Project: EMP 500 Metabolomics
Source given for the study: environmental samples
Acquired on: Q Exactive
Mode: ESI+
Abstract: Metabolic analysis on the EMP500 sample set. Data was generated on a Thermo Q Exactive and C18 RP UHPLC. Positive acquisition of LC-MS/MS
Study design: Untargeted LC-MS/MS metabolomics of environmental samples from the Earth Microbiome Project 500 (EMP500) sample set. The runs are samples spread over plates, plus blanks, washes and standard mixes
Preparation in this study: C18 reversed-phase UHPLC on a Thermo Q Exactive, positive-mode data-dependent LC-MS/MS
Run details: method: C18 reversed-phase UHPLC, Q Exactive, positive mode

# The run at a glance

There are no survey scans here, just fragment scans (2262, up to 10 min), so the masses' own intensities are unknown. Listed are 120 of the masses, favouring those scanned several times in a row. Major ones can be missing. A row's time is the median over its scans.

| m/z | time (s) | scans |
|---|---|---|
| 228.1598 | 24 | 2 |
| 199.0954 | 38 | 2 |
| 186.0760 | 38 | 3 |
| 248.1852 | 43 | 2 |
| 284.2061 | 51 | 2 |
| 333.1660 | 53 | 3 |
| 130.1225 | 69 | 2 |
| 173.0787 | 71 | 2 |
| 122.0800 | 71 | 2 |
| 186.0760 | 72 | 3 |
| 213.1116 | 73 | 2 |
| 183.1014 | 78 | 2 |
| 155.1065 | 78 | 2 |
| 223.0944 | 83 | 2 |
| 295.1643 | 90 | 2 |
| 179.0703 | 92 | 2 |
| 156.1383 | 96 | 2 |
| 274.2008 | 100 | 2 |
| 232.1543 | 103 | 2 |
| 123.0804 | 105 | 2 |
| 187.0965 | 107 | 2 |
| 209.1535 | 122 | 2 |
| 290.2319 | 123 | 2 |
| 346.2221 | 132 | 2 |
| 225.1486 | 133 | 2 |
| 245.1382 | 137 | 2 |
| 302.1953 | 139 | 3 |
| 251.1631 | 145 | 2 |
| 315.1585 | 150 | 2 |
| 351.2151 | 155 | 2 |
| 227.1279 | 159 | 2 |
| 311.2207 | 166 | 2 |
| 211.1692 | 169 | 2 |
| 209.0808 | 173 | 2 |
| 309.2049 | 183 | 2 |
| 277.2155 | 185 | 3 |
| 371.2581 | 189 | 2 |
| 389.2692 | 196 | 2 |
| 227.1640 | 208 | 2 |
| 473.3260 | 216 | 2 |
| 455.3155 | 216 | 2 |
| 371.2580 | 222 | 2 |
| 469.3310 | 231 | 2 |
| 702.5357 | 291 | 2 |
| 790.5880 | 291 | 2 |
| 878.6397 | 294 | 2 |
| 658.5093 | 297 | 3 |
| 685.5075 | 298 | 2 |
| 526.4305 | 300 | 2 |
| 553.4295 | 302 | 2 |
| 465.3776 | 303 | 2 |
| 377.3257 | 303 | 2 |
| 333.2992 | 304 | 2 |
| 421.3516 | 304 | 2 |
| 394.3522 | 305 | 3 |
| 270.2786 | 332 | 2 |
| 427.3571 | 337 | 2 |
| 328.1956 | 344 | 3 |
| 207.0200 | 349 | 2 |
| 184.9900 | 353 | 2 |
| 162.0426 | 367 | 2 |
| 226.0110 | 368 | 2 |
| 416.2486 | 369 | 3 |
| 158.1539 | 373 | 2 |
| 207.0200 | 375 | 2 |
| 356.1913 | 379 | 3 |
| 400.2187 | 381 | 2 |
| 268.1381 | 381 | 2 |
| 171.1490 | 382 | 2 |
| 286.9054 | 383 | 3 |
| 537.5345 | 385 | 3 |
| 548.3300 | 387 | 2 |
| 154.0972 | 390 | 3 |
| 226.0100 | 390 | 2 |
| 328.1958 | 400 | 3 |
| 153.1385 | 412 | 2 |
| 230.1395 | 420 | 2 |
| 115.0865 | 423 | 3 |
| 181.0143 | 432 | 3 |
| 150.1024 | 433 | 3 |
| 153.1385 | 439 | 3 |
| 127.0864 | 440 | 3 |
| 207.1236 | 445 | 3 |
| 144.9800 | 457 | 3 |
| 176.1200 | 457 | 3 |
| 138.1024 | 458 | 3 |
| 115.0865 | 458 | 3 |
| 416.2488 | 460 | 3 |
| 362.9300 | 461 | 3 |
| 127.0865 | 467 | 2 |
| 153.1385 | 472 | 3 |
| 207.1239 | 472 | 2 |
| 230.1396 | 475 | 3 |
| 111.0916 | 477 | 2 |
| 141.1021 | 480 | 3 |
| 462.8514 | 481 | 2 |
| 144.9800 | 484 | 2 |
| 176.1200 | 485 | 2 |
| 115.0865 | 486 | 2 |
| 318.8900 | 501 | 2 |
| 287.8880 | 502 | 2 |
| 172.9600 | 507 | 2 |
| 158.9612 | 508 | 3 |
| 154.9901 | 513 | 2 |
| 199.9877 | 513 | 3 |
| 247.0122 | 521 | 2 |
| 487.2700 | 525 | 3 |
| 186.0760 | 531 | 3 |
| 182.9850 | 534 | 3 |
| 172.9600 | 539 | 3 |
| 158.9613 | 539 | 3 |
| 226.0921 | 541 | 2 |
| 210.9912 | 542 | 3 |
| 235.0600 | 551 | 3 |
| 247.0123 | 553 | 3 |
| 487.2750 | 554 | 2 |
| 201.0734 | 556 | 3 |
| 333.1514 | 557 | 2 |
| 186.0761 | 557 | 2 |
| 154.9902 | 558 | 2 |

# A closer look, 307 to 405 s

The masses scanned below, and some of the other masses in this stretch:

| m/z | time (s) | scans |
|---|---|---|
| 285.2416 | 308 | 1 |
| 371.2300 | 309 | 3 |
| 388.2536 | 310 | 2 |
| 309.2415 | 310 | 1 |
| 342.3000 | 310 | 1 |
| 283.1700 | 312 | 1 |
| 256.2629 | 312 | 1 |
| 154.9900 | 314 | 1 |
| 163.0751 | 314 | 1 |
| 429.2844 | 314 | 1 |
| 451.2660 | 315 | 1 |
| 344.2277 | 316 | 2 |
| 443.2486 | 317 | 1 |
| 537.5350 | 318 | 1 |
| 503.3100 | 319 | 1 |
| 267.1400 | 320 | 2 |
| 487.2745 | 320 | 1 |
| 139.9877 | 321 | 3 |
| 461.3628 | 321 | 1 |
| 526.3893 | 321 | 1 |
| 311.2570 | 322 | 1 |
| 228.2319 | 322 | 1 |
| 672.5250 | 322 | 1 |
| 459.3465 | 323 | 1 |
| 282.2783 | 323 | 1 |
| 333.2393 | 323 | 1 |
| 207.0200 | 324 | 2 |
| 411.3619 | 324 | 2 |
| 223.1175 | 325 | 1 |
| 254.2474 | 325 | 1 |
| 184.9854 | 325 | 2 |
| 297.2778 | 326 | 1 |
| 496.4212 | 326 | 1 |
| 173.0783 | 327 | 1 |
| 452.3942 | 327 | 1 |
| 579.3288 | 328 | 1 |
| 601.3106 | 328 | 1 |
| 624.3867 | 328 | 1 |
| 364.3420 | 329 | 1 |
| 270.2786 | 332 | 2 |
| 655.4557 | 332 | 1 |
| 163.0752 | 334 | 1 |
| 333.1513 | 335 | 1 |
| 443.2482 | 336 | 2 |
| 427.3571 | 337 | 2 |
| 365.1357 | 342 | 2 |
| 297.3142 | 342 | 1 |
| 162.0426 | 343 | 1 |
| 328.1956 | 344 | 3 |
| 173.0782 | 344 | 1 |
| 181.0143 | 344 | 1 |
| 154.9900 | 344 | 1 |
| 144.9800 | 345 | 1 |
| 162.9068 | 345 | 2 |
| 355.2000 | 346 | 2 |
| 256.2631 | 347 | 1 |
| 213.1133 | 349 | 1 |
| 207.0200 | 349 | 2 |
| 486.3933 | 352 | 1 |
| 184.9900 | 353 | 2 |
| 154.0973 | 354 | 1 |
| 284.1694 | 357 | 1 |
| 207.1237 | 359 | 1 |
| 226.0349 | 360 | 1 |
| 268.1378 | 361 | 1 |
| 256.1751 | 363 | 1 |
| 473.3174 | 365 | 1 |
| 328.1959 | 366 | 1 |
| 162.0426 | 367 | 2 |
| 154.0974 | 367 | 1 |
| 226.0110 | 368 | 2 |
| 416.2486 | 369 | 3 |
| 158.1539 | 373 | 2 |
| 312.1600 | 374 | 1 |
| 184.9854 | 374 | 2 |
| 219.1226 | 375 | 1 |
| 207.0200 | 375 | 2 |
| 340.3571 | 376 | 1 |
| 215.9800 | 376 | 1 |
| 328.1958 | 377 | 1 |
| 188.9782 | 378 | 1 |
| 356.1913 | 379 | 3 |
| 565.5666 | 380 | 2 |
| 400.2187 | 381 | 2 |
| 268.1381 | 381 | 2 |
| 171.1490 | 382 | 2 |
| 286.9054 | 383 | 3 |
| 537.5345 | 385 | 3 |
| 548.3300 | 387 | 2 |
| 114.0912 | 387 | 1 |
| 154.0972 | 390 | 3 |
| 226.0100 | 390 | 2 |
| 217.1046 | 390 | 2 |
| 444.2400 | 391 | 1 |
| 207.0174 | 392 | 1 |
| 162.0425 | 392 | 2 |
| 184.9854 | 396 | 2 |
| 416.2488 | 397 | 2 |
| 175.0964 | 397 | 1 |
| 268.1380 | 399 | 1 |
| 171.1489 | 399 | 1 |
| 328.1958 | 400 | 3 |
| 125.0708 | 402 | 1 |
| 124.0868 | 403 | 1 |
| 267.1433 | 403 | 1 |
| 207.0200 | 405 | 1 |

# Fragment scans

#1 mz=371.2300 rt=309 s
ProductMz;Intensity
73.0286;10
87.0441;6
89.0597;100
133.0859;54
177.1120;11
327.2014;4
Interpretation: Likely Octaethylene glycol, OCCOCCOCCOCCOCCOCCOCCOCCO or a close isomer (C16H34O9, [M+H]+). Estimated probability 0.77.
Fragment ions:
m/z 73.0286 C3H5O2+
m/z 87.0441 C4H7O2+
m/z 89.0597 C4H9O2+
m/z 133.0859 C6H13O3+
m/z 177.1120 C8H17O4+
m/z 327.2014 C14H31O8+ loss of C2H4O
Structure candidates for C16H34O9 [M+H]+, most likely first:
Octaethylene glycol, OCCOCCOCCOCCOCCOCCOCCOCCO (46%)
other (54%)

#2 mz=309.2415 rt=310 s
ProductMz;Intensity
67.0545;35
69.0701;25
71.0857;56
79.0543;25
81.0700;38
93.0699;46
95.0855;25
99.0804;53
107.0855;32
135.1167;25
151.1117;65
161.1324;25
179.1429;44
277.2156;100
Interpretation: Probably FA 18:3;O methyl ester, C19H32O3, as [M+H]+. Estimated probability 0.75.
Fragment ions:
m/z 67.0545 C5H7+
m/z 69.0701 C5H9+
m/z 71.0857 C5H11+
m/z 79.0543 C6H7+
m/z 81.0700 C6H9+
m/z 93.0699 C7H9+
m/z 95.0855 C7H11+
m/z 99.0804 C6H11O+
m/z 107.0855 C8H11+
m/z 135.1167 C10H15+
m/z 151.1117 C10H15O+
m/z 161.1324 C12H17+
m/z 179.1429 C12H19O+
m/z 277.2156 C18H29O2+ loss of CH4O

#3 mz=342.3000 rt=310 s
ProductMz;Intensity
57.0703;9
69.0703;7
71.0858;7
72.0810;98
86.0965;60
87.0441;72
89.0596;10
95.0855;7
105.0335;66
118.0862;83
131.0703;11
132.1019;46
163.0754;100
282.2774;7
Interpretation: The ion is C20H40NO3+. Estimated probability 1.00.
Fragment ions:
m/z 57.0703 C4H9+
m/z 69.0703 C5H9+
m/z 71.0858 C5H11+
m/z 72.0810 C4H10N+
m/z 86.0965 C5H12N+
m/z 87.0441 C4H7O2+
m/z 95.0855 C7H11+
m/z 105.0335 C7H5O+
m/z 118.0862 C5H12NO2+
m/z 131.0703 C6H11O3+
m/z 132.1019 C6H14NO2+

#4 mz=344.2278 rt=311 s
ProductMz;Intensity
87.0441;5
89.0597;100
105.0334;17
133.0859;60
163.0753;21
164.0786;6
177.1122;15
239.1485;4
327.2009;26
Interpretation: Tentatively heptaethylene glycol, OCCOCCOCCOCCOCCOCCOCCO (C14H30O8, [M+NH4]+). Estimated probability 0.60.
Fragment ions:
m/z 87.0441 C4H7O2+
m/z 89.0597 C4H9O2+
m/z 105.0334 C7H5O+
m/z 133.0859 C6H13O3+
m/z 163.0753 C10H11O2+
m/z 177.1122 C8H17O4+
m/z 239.1485 C10H23O6+
m/z 327.2009 C14H31O8+ loss of NH3
Structure candidates for C14H30O8 [M+NH4]+, most likely first:
heptaethylene glycol, OCCOCCOCCOCCOCCOCCOCCO (60%)
other (40%)

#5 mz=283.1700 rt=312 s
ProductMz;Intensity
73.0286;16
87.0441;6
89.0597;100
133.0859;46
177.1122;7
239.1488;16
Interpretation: Small ions: 133.0859 C6H13O3+, 89.0597 C4H9O2+, 87.0441 C4H7O2+, 73.0286 C3H5O2+. Commonly read as 133.0859 (polyethylene glycol unit), 89.0597 (polyethylene glycol unit), though other structures fit.

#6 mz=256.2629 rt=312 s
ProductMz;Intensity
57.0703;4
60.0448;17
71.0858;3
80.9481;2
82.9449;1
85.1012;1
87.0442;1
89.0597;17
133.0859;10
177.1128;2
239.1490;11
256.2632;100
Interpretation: The ion is C16H34NO+. This scan alone may not settle the call.

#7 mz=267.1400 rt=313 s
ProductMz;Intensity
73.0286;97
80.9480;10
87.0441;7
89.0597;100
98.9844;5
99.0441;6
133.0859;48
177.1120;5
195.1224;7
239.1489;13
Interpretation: Small ions: 99.0441 C5H7O2+, 89.0597 C4H9O2+, 87.0441 C4H7O2+, 73.0286 C3H5O2+. Commonly read as 89.0597 (polyethylene glycol unit), though other structures fit.

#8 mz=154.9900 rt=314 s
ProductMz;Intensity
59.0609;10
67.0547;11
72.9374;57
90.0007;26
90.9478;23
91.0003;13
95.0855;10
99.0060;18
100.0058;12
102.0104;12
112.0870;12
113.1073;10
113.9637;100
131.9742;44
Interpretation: Likely iron adduct ion: FeC4H7N2O+. Estimated probability 0.93.

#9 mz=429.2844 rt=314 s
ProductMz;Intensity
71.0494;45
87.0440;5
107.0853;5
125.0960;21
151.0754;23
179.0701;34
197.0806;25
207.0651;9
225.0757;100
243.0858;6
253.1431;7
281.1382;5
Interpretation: C23H41O7+; most likely C23H40O7 as [M+H]+. No structure assigned. Estimated probability 0.89.
Fragment ions:
m/z 71.0494 C4H7O+
m/z 87.0440 C4H7O2+
m/z 107.0853 C8H11+
m/z 125.0960 C8H13O+
m/z 151.0754 C9H11O2+
m/z 179.0701 C10H11O3+
m/z 197.0806 C10H13O4+
m/z 207.0651 C11H11O4+
m/z 225.0757 C11H13O5+
m/z 243.0858 C11H15O6+
m/z 253.1431 C14H21O4+

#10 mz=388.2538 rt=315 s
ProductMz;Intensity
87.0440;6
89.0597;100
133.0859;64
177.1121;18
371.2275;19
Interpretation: Likely Octaethylene glycol, OCCOCCOCCOCCOCCOCCOCCOCCO (C16H34O9, [M+NH4]+). Estimated probability 0.90.
Fragment ions:
m/z 87.0440 C4H7O2+
m/z 89.0597 C4H9O2+ (piece *CCOCCO)
m/z 133.0859 C6H13O3+ (piece *CCOCCOCCO)
m/z 177.1121 C8H17O4+ (piece *CCOCCOCCOCCO)
m/z 371.2275 C16H35O9+ loss of NH3
Structure candidates for C16H34O9 [M+NH4]+, most likely first:
Octaethylene glycol, OCCOCCOCCOCCOCCOCCOCCOCCO (90%)
other (10%)

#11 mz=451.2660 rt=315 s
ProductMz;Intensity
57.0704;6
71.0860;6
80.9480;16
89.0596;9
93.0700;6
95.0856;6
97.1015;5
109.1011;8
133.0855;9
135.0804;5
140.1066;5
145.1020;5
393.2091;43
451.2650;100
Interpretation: Elutes with scan 9, and together they fit one molecule, C23H40O7, as [M+H]+ there and [M+Na]+ here. The ion is then C23H40NaO7+.
Fragment ions:
m/z 57.0704 C4H9+
m/z 71.0860 C5H11+
m/z 89.0596 C4H9O2+
m/z 93.0700 C7H9+
m/z 95.0856 C7H11+
m/z 97.1015 C7H13+
m/z 109.1011 C8H13+
m/z 133.0855 C6H13O3+
m/z 135.0804 C9H11O+
m/z 145.1020 C11H13+
m/z 451.2650 precursor

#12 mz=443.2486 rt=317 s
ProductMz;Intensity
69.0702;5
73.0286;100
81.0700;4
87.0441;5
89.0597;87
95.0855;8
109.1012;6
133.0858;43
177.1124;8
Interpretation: C19H39O11+; most likely C19H38O11 as [M+H]+. No structure assigned. Estimated probability 0.74.
Fragment ions:
m/z 69.0702 C5H9+
m/z 73.0286 C3H5O2+
m/z 81.0700 C6H9+
m/z 87.0441 C4H7O2+
m/z 89.0597 C4H9O2+
m/z 95.0855 C7H11+
m/z 109.1012 C8H13+
m/z 133.0858 C6H13O3+
m/z 177.1124 C8H17O4+
Structure candidates for C19H38O11 [M+H]+, most likely first:
O=COCCOCCOCCOCCOCCOCCOCCOCCOCCO (in silico) (17%)
O=C(O)CCOCCOCCOCCOCCOCCOCCOCCOCCO (5%)
other (78%)

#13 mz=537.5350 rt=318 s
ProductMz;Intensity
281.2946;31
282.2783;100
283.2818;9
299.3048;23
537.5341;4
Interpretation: [M+H]+ of C34H68N2O2; a weak lead is N-[2-(hexadecanoylamino)ethyl]hexadecanamide, CCCCCCCCCCCCCCCC(=O)NCCNC(=O)CCCCCCCCCCCCCCC or something close to it. Estimated probability 0.68. Class: Fatty Acyls.
Fragment ions:
m/z 281.2946 C18H37N2+
m/z 282.2783 C18H36NO+
m/z 299.3048 C18H39N2O+
m/z 537.5341 precursor

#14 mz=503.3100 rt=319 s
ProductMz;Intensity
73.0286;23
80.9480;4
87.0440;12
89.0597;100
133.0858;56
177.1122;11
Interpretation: Ranked ion formulas (unconfirmed): C28H43N2O6+ 0.18. Small ions: 133.0858 C6H13O3+, 89.0597 C4H9O2+, 87.0440 C4H7O2+, 73.0286 C3H5O2+. Commonly read as 133.0858 (polyethylene glycol unit), 89.0597 (polyethylene glycol unit), though other structures fit.

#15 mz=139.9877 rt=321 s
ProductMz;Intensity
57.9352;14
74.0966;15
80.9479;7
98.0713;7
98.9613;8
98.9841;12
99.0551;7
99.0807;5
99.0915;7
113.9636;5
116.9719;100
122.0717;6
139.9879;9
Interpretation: Likely nickel adduct ion: NiC4H6N2+. Estimated probability 0.60.

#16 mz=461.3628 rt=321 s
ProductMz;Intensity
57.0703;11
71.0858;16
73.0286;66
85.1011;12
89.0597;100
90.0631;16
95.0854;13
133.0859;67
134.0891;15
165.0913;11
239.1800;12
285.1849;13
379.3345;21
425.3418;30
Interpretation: The ion is C29H49O4+. This scan alone may not settle the call. Estimated probability 0.91.
Fragment ions:
m/z 57.0703 C4H9+
m/z 71.0858 C5H11+
m/z 73.0286 C3H5O2+
m/z 85.1011 C6H13+
m/z 95.0854 C7H11+
m/z 165.0913 C10H13O2+
m/z 239.1800 C18H23+
m/z 379.3345 C28H43+
m/z 425.3418 C29H45O2+ loss of 2 H2O

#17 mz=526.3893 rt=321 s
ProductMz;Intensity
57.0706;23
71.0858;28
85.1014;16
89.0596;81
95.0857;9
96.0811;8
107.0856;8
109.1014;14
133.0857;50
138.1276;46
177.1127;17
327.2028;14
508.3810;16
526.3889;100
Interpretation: Ion formula probably C33H52NO4+. Another ion of the same compound would help confirm this. Estimated probability 0.52.
Fragment ions:
m/z 57.0706 C4H9+
m/z 71.0858 C5H11+
m/z 85.1014 C6H13+
m/z 95.0857 C7H11+
m/z 96.0811 C6H10N+
m/z 107.0856 C8H11+
m/z 109.1014 C8H13+
m/z 138.1276 C9H16N+
m/z 526.3889 precursor

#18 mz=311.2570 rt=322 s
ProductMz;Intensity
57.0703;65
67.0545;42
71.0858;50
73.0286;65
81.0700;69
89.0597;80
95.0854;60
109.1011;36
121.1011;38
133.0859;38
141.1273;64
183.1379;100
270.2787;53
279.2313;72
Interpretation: C19H35O3+; most likely C19H34O3 as [M+H]+. No structure assigned. Estimated probability 0.77.
Fragment ions:
m/z 57.0703 C4H9+
m/z 67.0545 C5H7+
m/z 71.0858 C5H11+
m/z 73.0286 C3H5O2+
m/z 81.0700 C6H9+
m/z 95.0854 C7H11+
m/z 109.1011 C8H13+
m/z 121.1011 C9H13+
m/z 141.1273 C9H17O+
m/z 183.1379 C11H19O2+
m/z 279.2313 C18H31O2+ loss of CH4O

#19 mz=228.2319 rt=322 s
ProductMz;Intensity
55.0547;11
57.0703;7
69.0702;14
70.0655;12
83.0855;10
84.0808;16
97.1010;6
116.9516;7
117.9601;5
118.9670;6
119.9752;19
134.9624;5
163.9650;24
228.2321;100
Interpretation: C14H30NO+; most likely C14H29NO as [M+H]+. No structure assigned. Estimated probability 0.89.
Fragment ions:
m/z 55.0547 C4H7+
m/z 57.0703 C4H9+
m/z 69.0702 C5H9+
m/z 70.0655 C4H8N+
m/z 83.0855 C6H11+
m/z 84.0808 C5H10N+
m/z 97.1010 C7H13+
m/z 228.2321 precursor

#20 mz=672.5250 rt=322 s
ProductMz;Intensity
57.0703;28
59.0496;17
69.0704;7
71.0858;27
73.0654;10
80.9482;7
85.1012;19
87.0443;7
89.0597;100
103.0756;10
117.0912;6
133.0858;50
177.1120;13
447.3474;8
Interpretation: [M+NH4]+ of C34H70O11; a weak lead is CCCCCCCCCCCCCCOCCOCCOCCOCCOCCOCCOCCOCCOCCOCCO or something close to it. Estimated probability 0.58. Class: Organooxygen compounds.
Fragment ions:
m/z 57.0703 C4H9+
m/z 59.0496 C3H7O+
m/z 69.0704 C5H9+
m/z 71.0858 C5H11+
m/z 73.0654 C4H9O+
m/z 85.1012 C6H13+
m/z 87.0443 C4H7O2+
m/z 89.0597 C4H9O2+
m/z 103.0756 C5H11O2+
m/z 117.0912 C6H13O2+
m/z 133.0858 C6H13O3+
m/z 177.1120 C8H17O4+

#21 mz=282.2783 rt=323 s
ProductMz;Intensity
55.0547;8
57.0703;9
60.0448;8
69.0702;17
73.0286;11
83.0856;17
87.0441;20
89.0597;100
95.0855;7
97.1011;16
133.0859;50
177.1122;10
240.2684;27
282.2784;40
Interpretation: The ion is C18H36NO+. Much of the strong signal is not assigned to this ion.

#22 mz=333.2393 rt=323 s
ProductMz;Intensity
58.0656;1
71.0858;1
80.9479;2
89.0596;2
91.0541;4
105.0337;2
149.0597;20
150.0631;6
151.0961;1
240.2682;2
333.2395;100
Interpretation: Comes out with scan 18, and the two masses fit one molecule, C19H34O3, as [M+H]+ there and [M+Na]+ here. So this ion is probably C19H34NaO3+.

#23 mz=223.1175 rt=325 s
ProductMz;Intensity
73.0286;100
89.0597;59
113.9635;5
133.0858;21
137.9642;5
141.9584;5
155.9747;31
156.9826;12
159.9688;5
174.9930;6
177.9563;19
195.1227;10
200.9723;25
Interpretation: Tentatively 2-[2-[2-(2-hydroxyethoxy)ethoxy]ethoxy]ethyl formate, O=COCCOCCOCCOCCO (C9H18O6, [M+H]+). Estimated probability 0.50.
Fragment ions:
m/z 73.0286 C3H5O2+
m/z 89.0597 C4H9O2+
m/z 133.0858 C6H13O3+ loss of C3H6O3
m/z 195.1227 C8H19O5+ loss of CO
Structure candidates for C9H18O6 [M+H]+, most likely first:
2-[2-[2-(2-hydroxyethoxy)ethoxy]ethoxy]ethyl formate, O=COCCOCCOCCOCCO (50%)
other (50%)

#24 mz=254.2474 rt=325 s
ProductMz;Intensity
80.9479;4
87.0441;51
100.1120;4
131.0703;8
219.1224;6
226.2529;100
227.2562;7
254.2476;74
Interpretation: Ion formula probably C16H32NO+. Estimated probability 0.82.
Fragment ions:
m/z 100.1120 C6H14N+
m/z 226.2529 C15H32N+ loss of CO
m/z 254.2476 precursor

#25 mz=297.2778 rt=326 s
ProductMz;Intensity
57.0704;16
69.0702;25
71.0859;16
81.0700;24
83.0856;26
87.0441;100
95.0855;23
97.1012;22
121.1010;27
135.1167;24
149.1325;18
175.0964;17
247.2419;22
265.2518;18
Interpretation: A weak lead: FA 18:1 methyl ester, C19H36O2, [M+H]+. Estimated probability 0.50.
Fragment ions:
m/z 57.0704 C4H9+
m/z 69.0702 C5H9+
m/z 71.0859 C5H11+
m/z 81.0700 C6H9+
m/z 83.0856 C6H11+
m/z 87.0441 C4H7O2+
m/z 95.0855 C7H11+
m/z 97.1012 C7H13+
m/z 121.1010 C9H13+
m/z 135.1167 C10H15+
m/z 149.1325 C11H17+
m/z 247.2419 C18H31+
m/z 265.2518 C18H33O+ loss of CH4O

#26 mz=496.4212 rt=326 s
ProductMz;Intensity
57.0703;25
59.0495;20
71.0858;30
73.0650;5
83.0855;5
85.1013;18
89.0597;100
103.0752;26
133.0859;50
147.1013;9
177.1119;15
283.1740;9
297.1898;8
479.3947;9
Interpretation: [M+NH4]+ of C26H54O7; a weak lead is 3,6,9,12,15,18-Hexaoxadotriacontan-1-ol, CCCCCCCCCCCCCCOCCOCCOCCOCCOCCOCCO or something close to it. Estimated probability 0.56.
Fragment ions:
m/z 57.0703 C4H9+
m/z 59.0495 C3H7O+
m/z 71.0858 C5H11+
m/z 73.0650 C4H9O+
m/z 83.0855 C6H11+
m/z 85.1013 C6H13+
m/z 103.0752 C5H11O2+
m/z 147.1013 C7H15O3+
m/z 283.1740 C12H27O7+
m/z 297.1898 C13H29O7+
m/z 479.3947 C26H55O7+ loss of NH3

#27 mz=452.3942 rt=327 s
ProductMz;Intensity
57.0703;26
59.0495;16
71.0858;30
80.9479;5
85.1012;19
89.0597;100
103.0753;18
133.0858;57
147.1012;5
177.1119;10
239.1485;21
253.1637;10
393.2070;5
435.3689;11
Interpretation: [M+NH4]+ of C24H50O6; a weak lead is CCCCCCCCCCCCCCOCCOCCOCCOCCOCCO or something close to it. Estimated probability 0.54. Class: Organooxygen compounds.
Fragment ions:
m/z 57.0703 C4H9+
m/z 59.0495 C3H7O+
m/z 71.0858 C5H11+
m/z 85.1012 C6H13+
m/z 103.0753 C5H11O2+
m/z 147.1012 C7H15O3+
m/z 239.1485 C10H23O6+
m/z 253.1637 C11H25O6+
m/z 435.3689 C24H51O6+ loss of NH3

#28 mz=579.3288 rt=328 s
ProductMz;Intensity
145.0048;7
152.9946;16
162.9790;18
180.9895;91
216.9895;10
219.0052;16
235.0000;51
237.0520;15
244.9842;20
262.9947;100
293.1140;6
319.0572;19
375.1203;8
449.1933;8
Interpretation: Ion formula probably C28H52O10P+. Estimated probability 0.67.
Fragment ions:
m/z 145.0048 C5H6O3P+
m/z 152.9946 C3H6O5P+
m/z 162.9790 C4H4O5P+
m/z 180.9895 C4H6O6P+
m/z 216.9895 C7H6O6P+
m/z 219.0052 C7H8O6P+
m/z 235.0000 C7H8O7P+
m/z 237.0520 C8H14O6P+
m/z 244.9842 C8H6O7P+
m/z 262.9947 C8H8O8P+
m/z 293.1140 C12H22O6P+
m/z 449.1933 C20H34O9P+

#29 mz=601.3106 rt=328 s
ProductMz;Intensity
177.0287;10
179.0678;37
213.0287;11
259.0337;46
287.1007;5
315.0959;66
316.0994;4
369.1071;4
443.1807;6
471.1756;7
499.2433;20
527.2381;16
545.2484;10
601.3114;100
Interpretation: C28H51NaO10P+; most likely C28H51O10P as [M+Na]+. No structure assigned. Estimated probability 0.83.
Fragment ions:
m/z 177.0287 C4H11NaO4P+
m/z 179.0678 C8H12NaO3+
m/z 213.0287 C7H11NaO4P+
m/z 259.0337 C8H13NaO6P+
m/z 287.1007 C11H21NaO5P+
m/z 315.0959 C12H21NaO6P+
m/z 369.1071 C15H23NaO7P+
m/z 443.1807 C19H33NaO8P+
m/z 471.1756 C20H33NaO9P+
m/z 527.2381 C24H41NaO9P+ loss of C4H10O
m/z 545.2484 C24H43NaO10P+ loss of C4H8
m/z 601.3114 precursor

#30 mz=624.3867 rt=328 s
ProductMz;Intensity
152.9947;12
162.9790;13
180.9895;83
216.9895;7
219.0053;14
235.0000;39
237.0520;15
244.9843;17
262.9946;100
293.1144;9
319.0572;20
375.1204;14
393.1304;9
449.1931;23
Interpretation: Ion formula probably C30H59NO10P+. Estimated probability 0.67.
Fragment ions:
m/z 152.9947 C3H6O5P+
m/z 162.9790 C4H4O5P+
m/z 180.9895 C4H6O6P+
m/z 216.9895 C7H6O6P+
m/z 219.0053 C7H8O6P+
m/z 235.0000 C7H8O7P+
m/z 237.0520 C8H14O6P+
m/z 244.9843 C8H6O7P+
m/z 262.9946 C8H8O8P+
m/z 293.1144 C12H22O6P+
m/z 319.0572 C12H16O8P+

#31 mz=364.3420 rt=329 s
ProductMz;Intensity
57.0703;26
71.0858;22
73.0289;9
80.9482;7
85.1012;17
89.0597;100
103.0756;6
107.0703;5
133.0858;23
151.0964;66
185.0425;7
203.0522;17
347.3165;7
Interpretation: [M+NH4]+ of C20H42O4; a weak lead is 2-[2-(2-tetradecoxyethoxy)ethoxy]ethanol, CCCCCCCCCCCCCCOCCOCCOCCO or something close to it. Estimated probability 0.70.
Fragment ions:
m/z 57.0703 C4H9+
m/z 71.0858 C5H11+
m/z 73.0289 C3H5O2+
m/z 85.1012 C6H13+
m/z 103.0756 C5H11O2+
m/z 107.0703 C4H11O3+
m/z 151.0964 C6H15O4+
m/z 347.3165 C20H43O4+ loss of NH3

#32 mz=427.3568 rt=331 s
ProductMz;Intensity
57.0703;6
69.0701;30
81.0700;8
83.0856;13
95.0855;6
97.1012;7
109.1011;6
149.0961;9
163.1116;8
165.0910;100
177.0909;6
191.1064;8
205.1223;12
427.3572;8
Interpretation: C29H47O2+; most likely C29H46O2 as [M+H]+. No structure assigned. Estimated probability 0.84. Class: Prenol lipids.
Fragment ions:
m/z 57.0703 C4H9+
m/z 69.0701 C5H9+
m/z 81.0700 C6H9+
m/z 83.0856 C6H11+
m/z 95.0855 C7H11+
m/z 97.1012 C7H13+
m/z 109.1011 C8H13+
m/z 149.0961 C10H13O+
m/z 163.1116 C11H15O+
m/z 165.0910 C10H13O2+
m/z 177.0909 C11H13O2+
m/z 191.1064 C12H15O2+
m/z 205.1223 C13H17O2+
m/z 427.3572 precursor
Structure candidates for C29H46O2 [M+H]+, most likely first:
CC(C)=CCCC(C)=CCCC(C)CCCC1(C)CCc2c(C)c(O)c(C)c(C)c2O1 (49%)
other (51%)

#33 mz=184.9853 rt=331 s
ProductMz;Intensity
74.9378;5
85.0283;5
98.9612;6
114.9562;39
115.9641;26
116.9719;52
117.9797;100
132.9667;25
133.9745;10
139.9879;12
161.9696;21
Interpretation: Likely inorganic or metal-containing ion. Estimated probability 0.80.

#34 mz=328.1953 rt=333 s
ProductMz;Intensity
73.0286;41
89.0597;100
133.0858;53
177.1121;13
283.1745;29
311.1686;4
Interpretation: Likely O=COCCOCCOCCOCCOCCOCCO (C13H26O8, [M+NH4]+). Estimated probability 0.75.
Fragment ions:
m/z 73.0286 C3H5O2+
m/z 89.0597 C4H9O2+ (piece *CCOCCO)
m/z 133.0858 C6H13O3+ (piece *CCOCCOCCO)
m/z 177.1121 C8H17O4+ (piece *CCOCCOCCOCCO)
m/z 283.1745 C12H27O7+ loss of CH3NO
m/z 311.1686 C13H27O8+ loss of NH3
Structure candidates for C13H26O8 [M+NH4]+, most likely first:
O=COCCOCCOCCOCCOCCOCCO (75%)
other (25%)

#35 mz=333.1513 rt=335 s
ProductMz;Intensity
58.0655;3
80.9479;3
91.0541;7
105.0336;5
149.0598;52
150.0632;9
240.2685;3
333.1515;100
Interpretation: Likely O=COCCOCCOCCOCCOCCOCCO (C13H26O8, [M+Na]+). Estimated probability 0.70. Class: Carboxylic acids and derivatives. Another ion of the same compound would help confirm this.
Fragment ions:
m/z 91.0541 C7H7+
m/z 105.0336 C7H5O+
m/z 149.0598 C9H9O2+
m/z 333.1515 precursor

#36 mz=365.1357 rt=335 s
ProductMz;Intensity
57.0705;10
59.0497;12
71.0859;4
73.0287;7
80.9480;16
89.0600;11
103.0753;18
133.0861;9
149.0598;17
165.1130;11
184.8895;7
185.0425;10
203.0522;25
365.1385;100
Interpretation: Small ions: 133.0861 C6H13O3+, 103.0753 C5H11O2+, 89.0600 C4H9O2+, 73.0287 C3H5O2+, 71.0859 C5H11+, 59.0497 C3H7O+, 57.0705 C4H9+. Commonly read as 133.0861 (polyethylene glycol unit), 89.0600 (polyethylene glycol unit), though other structures fit.

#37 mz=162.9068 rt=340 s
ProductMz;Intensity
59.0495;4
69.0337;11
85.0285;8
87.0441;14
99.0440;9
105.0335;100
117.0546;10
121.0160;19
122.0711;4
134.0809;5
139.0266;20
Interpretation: No annotation.

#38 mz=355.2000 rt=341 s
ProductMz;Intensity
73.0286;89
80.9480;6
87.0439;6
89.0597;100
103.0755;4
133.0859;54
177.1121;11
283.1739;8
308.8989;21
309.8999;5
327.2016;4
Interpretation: Small ions: 133.0859 C6H13O3+, 89.0597 C4H9O2+, 87.0439 C4H7O2+, 73.0286 C3H5O2+. Commonly read as 133.0859 (polyethylene glycol unit), 89.0597 (polyethylene glycol unit), though other structures fit.

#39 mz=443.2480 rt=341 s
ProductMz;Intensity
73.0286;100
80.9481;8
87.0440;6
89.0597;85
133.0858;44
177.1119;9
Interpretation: C19H39O11+; most likely C19H38O11 as [M+H]+. No structure assigned. Estimated probability 0.76.
Fragment ions:
m/z 73.0286 C3H5O2+
m/z 87.0440 C4H7O2+
m/z 89.0597 C4H9O2+
m/z 133.0858 C6H13O3+
m/z 177.1119 C8H17O4+
Structure candidates for C19H38O11 [M+H]+, most likely first:
O=COCCOCCOCCOCCOCCOCCOCCOCCOCCO (in silico) (17%)
O=C(O)CCOCCOCCOCCOCCOCCOCCOCCOCCO (5%)
other (78%)

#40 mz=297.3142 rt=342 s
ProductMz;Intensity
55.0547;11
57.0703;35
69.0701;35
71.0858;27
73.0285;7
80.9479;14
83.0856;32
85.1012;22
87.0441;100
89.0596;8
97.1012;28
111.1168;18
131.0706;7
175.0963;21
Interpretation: Ion formula probably C20H41O+. Estimated probability 0.52.
Fragment ions:
m/z 55.0547 C4H7+
m/z 57.0703 C4H9+
m/z 69.0701 C5H9+
m/z 71.0858 C5H11+
m/z 83.0856 C6H11+
m/z 85.1012 C6H13+
m/z 97.1012 C7H13+
m/z 111.1168 C8H15+
Structure candidates for C20H40O [M+H]+, most likely first:
phytol, CC(=CCO)CCCC(C)CCCC(C)CCCC(C)C (24%)
other (76%)

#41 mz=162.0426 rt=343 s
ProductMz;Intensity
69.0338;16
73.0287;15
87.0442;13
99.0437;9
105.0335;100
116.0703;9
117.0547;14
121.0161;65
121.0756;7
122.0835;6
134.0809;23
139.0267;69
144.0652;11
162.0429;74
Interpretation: Small ions: 87.0442 C4H7O2+, 69.0338 C4H5O+.

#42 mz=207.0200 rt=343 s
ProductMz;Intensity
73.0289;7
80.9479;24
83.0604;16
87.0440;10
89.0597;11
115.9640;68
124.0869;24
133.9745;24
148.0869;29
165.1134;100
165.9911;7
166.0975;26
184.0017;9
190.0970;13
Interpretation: No annotation.

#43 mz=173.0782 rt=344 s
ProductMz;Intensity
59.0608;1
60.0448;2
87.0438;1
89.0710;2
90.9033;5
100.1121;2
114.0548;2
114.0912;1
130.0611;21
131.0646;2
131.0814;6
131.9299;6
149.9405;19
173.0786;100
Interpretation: Ion formula probably C6H14NaO4+. Another ion of the same compound would help confirm this.

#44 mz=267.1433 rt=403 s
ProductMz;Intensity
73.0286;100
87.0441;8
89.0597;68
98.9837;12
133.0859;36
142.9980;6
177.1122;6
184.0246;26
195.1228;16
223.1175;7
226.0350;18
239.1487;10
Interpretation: C11H23O7+; most likely C11H22O7 as [M+H]+. No structure assigned. Estimated probability 0.85.
Fragment ions:
m/z 73.0286 C3H5O2+
m/z 87.0441 C4H7O2+
m/z 89.0597 C4H9O2+
m/z 133.0859 C6H13O3+
m/z 177.1122 C8H17O4+ loss of C3H6O3
m/z 195.1228 C8H19O5+ loss of C3H4O2
m/z 223.1175 C9H19O6+ loss of C2H4O
m/z 239.1487 C10H23O6+ loss of CO
Structure candidates for C11H22O7 [M+H]+, most likely first:
O=COCCOCCOCCOCCOCCO (in silico) (19%)
other (81%)

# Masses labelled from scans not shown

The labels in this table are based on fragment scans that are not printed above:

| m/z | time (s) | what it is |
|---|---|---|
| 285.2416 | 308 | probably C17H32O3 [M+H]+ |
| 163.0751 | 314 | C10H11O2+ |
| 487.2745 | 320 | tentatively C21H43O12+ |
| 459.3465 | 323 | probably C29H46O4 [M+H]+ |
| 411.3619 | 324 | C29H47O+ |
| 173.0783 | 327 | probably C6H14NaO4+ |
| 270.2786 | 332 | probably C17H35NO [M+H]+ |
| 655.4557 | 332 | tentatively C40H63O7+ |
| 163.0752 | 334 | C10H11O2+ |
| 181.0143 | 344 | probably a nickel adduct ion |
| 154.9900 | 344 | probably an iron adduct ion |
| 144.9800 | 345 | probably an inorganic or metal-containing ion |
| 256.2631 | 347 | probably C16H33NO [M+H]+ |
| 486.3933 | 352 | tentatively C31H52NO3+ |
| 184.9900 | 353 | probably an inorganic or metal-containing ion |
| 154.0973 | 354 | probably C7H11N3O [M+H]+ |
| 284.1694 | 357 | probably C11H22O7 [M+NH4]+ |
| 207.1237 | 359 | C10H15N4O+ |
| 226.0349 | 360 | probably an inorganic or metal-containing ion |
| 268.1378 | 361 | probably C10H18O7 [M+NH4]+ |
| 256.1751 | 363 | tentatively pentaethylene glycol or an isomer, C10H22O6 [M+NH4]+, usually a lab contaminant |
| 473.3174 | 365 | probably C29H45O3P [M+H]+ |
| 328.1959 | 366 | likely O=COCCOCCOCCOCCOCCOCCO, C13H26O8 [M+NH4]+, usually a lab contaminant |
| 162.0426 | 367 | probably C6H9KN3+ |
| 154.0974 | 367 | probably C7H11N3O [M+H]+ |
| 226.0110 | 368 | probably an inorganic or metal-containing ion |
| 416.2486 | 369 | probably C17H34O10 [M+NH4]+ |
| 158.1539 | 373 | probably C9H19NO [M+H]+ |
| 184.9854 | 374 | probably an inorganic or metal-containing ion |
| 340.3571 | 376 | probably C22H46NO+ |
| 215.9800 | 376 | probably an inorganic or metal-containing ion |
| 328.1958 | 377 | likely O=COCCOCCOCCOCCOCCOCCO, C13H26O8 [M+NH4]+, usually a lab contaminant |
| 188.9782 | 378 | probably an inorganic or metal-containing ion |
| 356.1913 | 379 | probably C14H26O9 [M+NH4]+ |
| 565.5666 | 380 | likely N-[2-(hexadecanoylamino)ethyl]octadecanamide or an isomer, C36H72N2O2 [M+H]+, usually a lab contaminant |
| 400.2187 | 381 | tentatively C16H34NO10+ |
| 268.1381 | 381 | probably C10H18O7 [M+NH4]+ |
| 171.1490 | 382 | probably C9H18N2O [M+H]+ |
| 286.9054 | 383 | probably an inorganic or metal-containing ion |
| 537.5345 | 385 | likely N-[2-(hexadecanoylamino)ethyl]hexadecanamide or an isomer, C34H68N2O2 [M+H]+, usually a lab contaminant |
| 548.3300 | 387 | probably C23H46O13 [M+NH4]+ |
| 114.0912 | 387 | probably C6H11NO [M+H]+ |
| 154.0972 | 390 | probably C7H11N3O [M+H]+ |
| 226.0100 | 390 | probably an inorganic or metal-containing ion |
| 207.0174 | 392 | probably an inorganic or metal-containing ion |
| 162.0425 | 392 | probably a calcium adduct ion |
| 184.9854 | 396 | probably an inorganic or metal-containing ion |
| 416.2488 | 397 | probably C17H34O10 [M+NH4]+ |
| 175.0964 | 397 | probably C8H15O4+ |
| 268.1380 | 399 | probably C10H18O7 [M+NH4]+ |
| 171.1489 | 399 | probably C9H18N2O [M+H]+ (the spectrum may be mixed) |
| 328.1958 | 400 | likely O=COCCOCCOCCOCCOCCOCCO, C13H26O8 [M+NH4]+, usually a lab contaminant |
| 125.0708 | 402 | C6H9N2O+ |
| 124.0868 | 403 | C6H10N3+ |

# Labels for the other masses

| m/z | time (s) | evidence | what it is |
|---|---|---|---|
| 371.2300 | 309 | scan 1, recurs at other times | likely Octaethylene glycol or an isomer, C16H34O9 [M+H]+, usually a lab contaminant (perhaps background, or a peak's tail) |
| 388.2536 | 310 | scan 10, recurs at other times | likely Octaethylene glycol, C16H34O9 [M+NH4]+, usually a lab contaminant (perhaps background, or a peak's tail) |
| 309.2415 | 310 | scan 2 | likely FA 18:3;O methyl ester, C19H32O3 [M+H]+ |
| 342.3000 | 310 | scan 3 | C20H40NO3+ |
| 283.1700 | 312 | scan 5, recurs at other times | unlabelled (perhaps background, or a peak's tail) |
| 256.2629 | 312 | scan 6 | probably C16H34NO+ |
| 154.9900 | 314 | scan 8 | probably an iron adduct ion |
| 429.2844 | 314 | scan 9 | probably C23H40O7 [M+H]+ |
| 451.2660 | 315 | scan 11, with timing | probably [M+Na]+ of the molecule that gives 429.2844 (C23H40O7) |
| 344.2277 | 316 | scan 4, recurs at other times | tentatively heptaethylene glycol, C14H30O8 [M+NH4]+, usually a lab contaminant (perhaps background, or a peak's tail) |
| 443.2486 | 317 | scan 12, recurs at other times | probably C19H38O11 [M+H]+ (perhaps background, or a peak's tail) |
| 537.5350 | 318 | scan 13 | tentatively N-[2-(hexadecanoylamino)ethyl]hexadecanamide or an isomer, C34H68N2O2 [M+H]+, usually a lab contaminant |
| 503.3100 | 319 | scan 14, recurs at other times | unlabelled (perhaps background, or a peak's tail) |
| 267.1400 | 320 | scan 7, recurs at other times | unlabelled (perhaps background, or a peak's tail) |
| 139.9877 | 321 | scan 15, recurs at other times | probably a nickel adduct ion (perhaps background, or a peak's tail) |
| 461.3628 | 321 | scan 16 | probably C29H49O4+ |
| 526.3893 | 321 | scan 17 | tentatively C33H52NO4+ |
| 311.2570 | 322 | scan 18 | probably C19H34O3 [M+H]+ |
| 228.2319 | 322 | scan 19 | probably C14H29NO [M+H]+ |
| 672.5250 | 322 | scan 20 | tentatively CCCCCCCCCCCCCCOCCOCCOCCOCCOCCOCCOCCOCCOCCOCCO or an isomer, C34H70O11 [M+NH4]+, usually a lab contaminant |
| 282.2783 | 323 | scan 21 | probably C18H36NO+ (the spectrum may be mixed) |
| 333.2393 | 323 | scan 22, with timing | probably [M+Na]+ of the molecule that gives 311.2570 (C19H34O3) |
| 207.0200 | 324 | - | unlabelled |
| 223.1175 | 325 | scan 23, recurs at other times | tentatively 2-[2-[2-(2-hydroxyethoxy)ethoxy]ethoxy]ethyl formate, C9H18O6 [M+H]+, usually a lab contaminant (perhaps background, or a peak's tail) |
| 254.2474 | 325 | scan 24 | tentatively C16H32NO+ |
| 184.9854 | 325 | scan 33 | probably an inorganic or metal-containing ion |
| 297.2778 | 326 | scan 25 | tentatively FA 18:1 methyl ester, C19H36O2 [M+H]+ |
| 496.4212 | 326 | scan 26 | tentatively 3,6,9,12,15,18-Hexaoxadotriacontan-1-ol or an isomer, C26H54O7 [M+NH4]+, usually a lab contaminant |
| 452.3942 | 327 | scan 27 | tentatively CCCCCCCCCCCCCCOCCOCCOCCOCCOCCO or an isomer, C24H50O6 [M+NH4]+, usually a lab contaminant |
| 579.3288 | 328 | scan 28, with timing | probably [M+H]+ of the molecule that gives 601.3106 (C28H51O10P) |
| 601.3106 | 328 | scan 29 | probably C28H51O10P [M+Na]+ |
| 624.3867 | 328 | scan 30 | tentatively C30H59NO10P+ |
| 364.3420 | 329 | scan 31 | tentatively 2-[2-(2-tetradecoxyethoxy)ethoxy]ethanol or an isomer, C20H42O4 [M+NH4]+, usually a lab contaminant |
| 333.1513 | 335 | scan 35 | likely O=COCCOCCOCCOCCOCCOCCO, C13H26O8 [M+Na]+, usually a lab contaminant |
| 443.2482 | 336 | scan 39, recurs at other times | probably C19H38O11 [M+H]+ (perhaps background, or a peak's tail) |
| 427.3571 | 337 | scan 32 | probably C29H46O2 [M+H]+ |
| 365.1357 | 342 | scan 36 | unlabelled |
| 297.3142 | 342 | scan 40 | tentatively C20H41O+ |
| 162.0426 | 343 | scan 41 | unlabelled |
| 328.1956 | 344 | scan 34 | likely O=COCCOCCOCCOCCOCCOCCO, C13H26O8 [M+NH4]+, usually a lab contaminant |
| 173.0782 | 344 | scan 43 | tentatively C6H14NaO4+ |
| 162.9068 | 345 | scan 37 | unlabelled |
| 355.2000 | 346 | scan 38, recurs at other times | unlabelled (perhaps background, or a peak's tail) |
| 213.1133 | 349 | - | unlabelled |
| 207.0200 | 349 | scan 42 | unlabelled |
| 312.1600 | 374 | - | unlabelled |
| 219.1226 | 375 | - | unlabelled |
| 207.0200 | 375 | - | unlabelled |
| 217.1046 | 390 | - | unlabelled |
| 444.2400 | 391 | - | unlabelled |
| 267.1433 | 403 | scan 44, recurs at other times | probably C11H22O7 [M+H]+ (perhaps background, or a peak's tail) |
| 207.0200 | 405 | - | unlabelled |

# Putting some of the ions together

- At 314 s, 2 masses probably come from one molecule, C23H40O7: 429.2844 [M+H]+ and 451.2660 [M+Na]+.
- At 322 s, 2 masses probably come from one molecule, C19H34O3: 311.2570 [M+H]+ and 333.2393 [M+Na]+.
- At 328 s, 2 masses probably come from one molecule, C28H51O10P: 601.3106 [M+Na]+ and 579.3288 [M+H]+.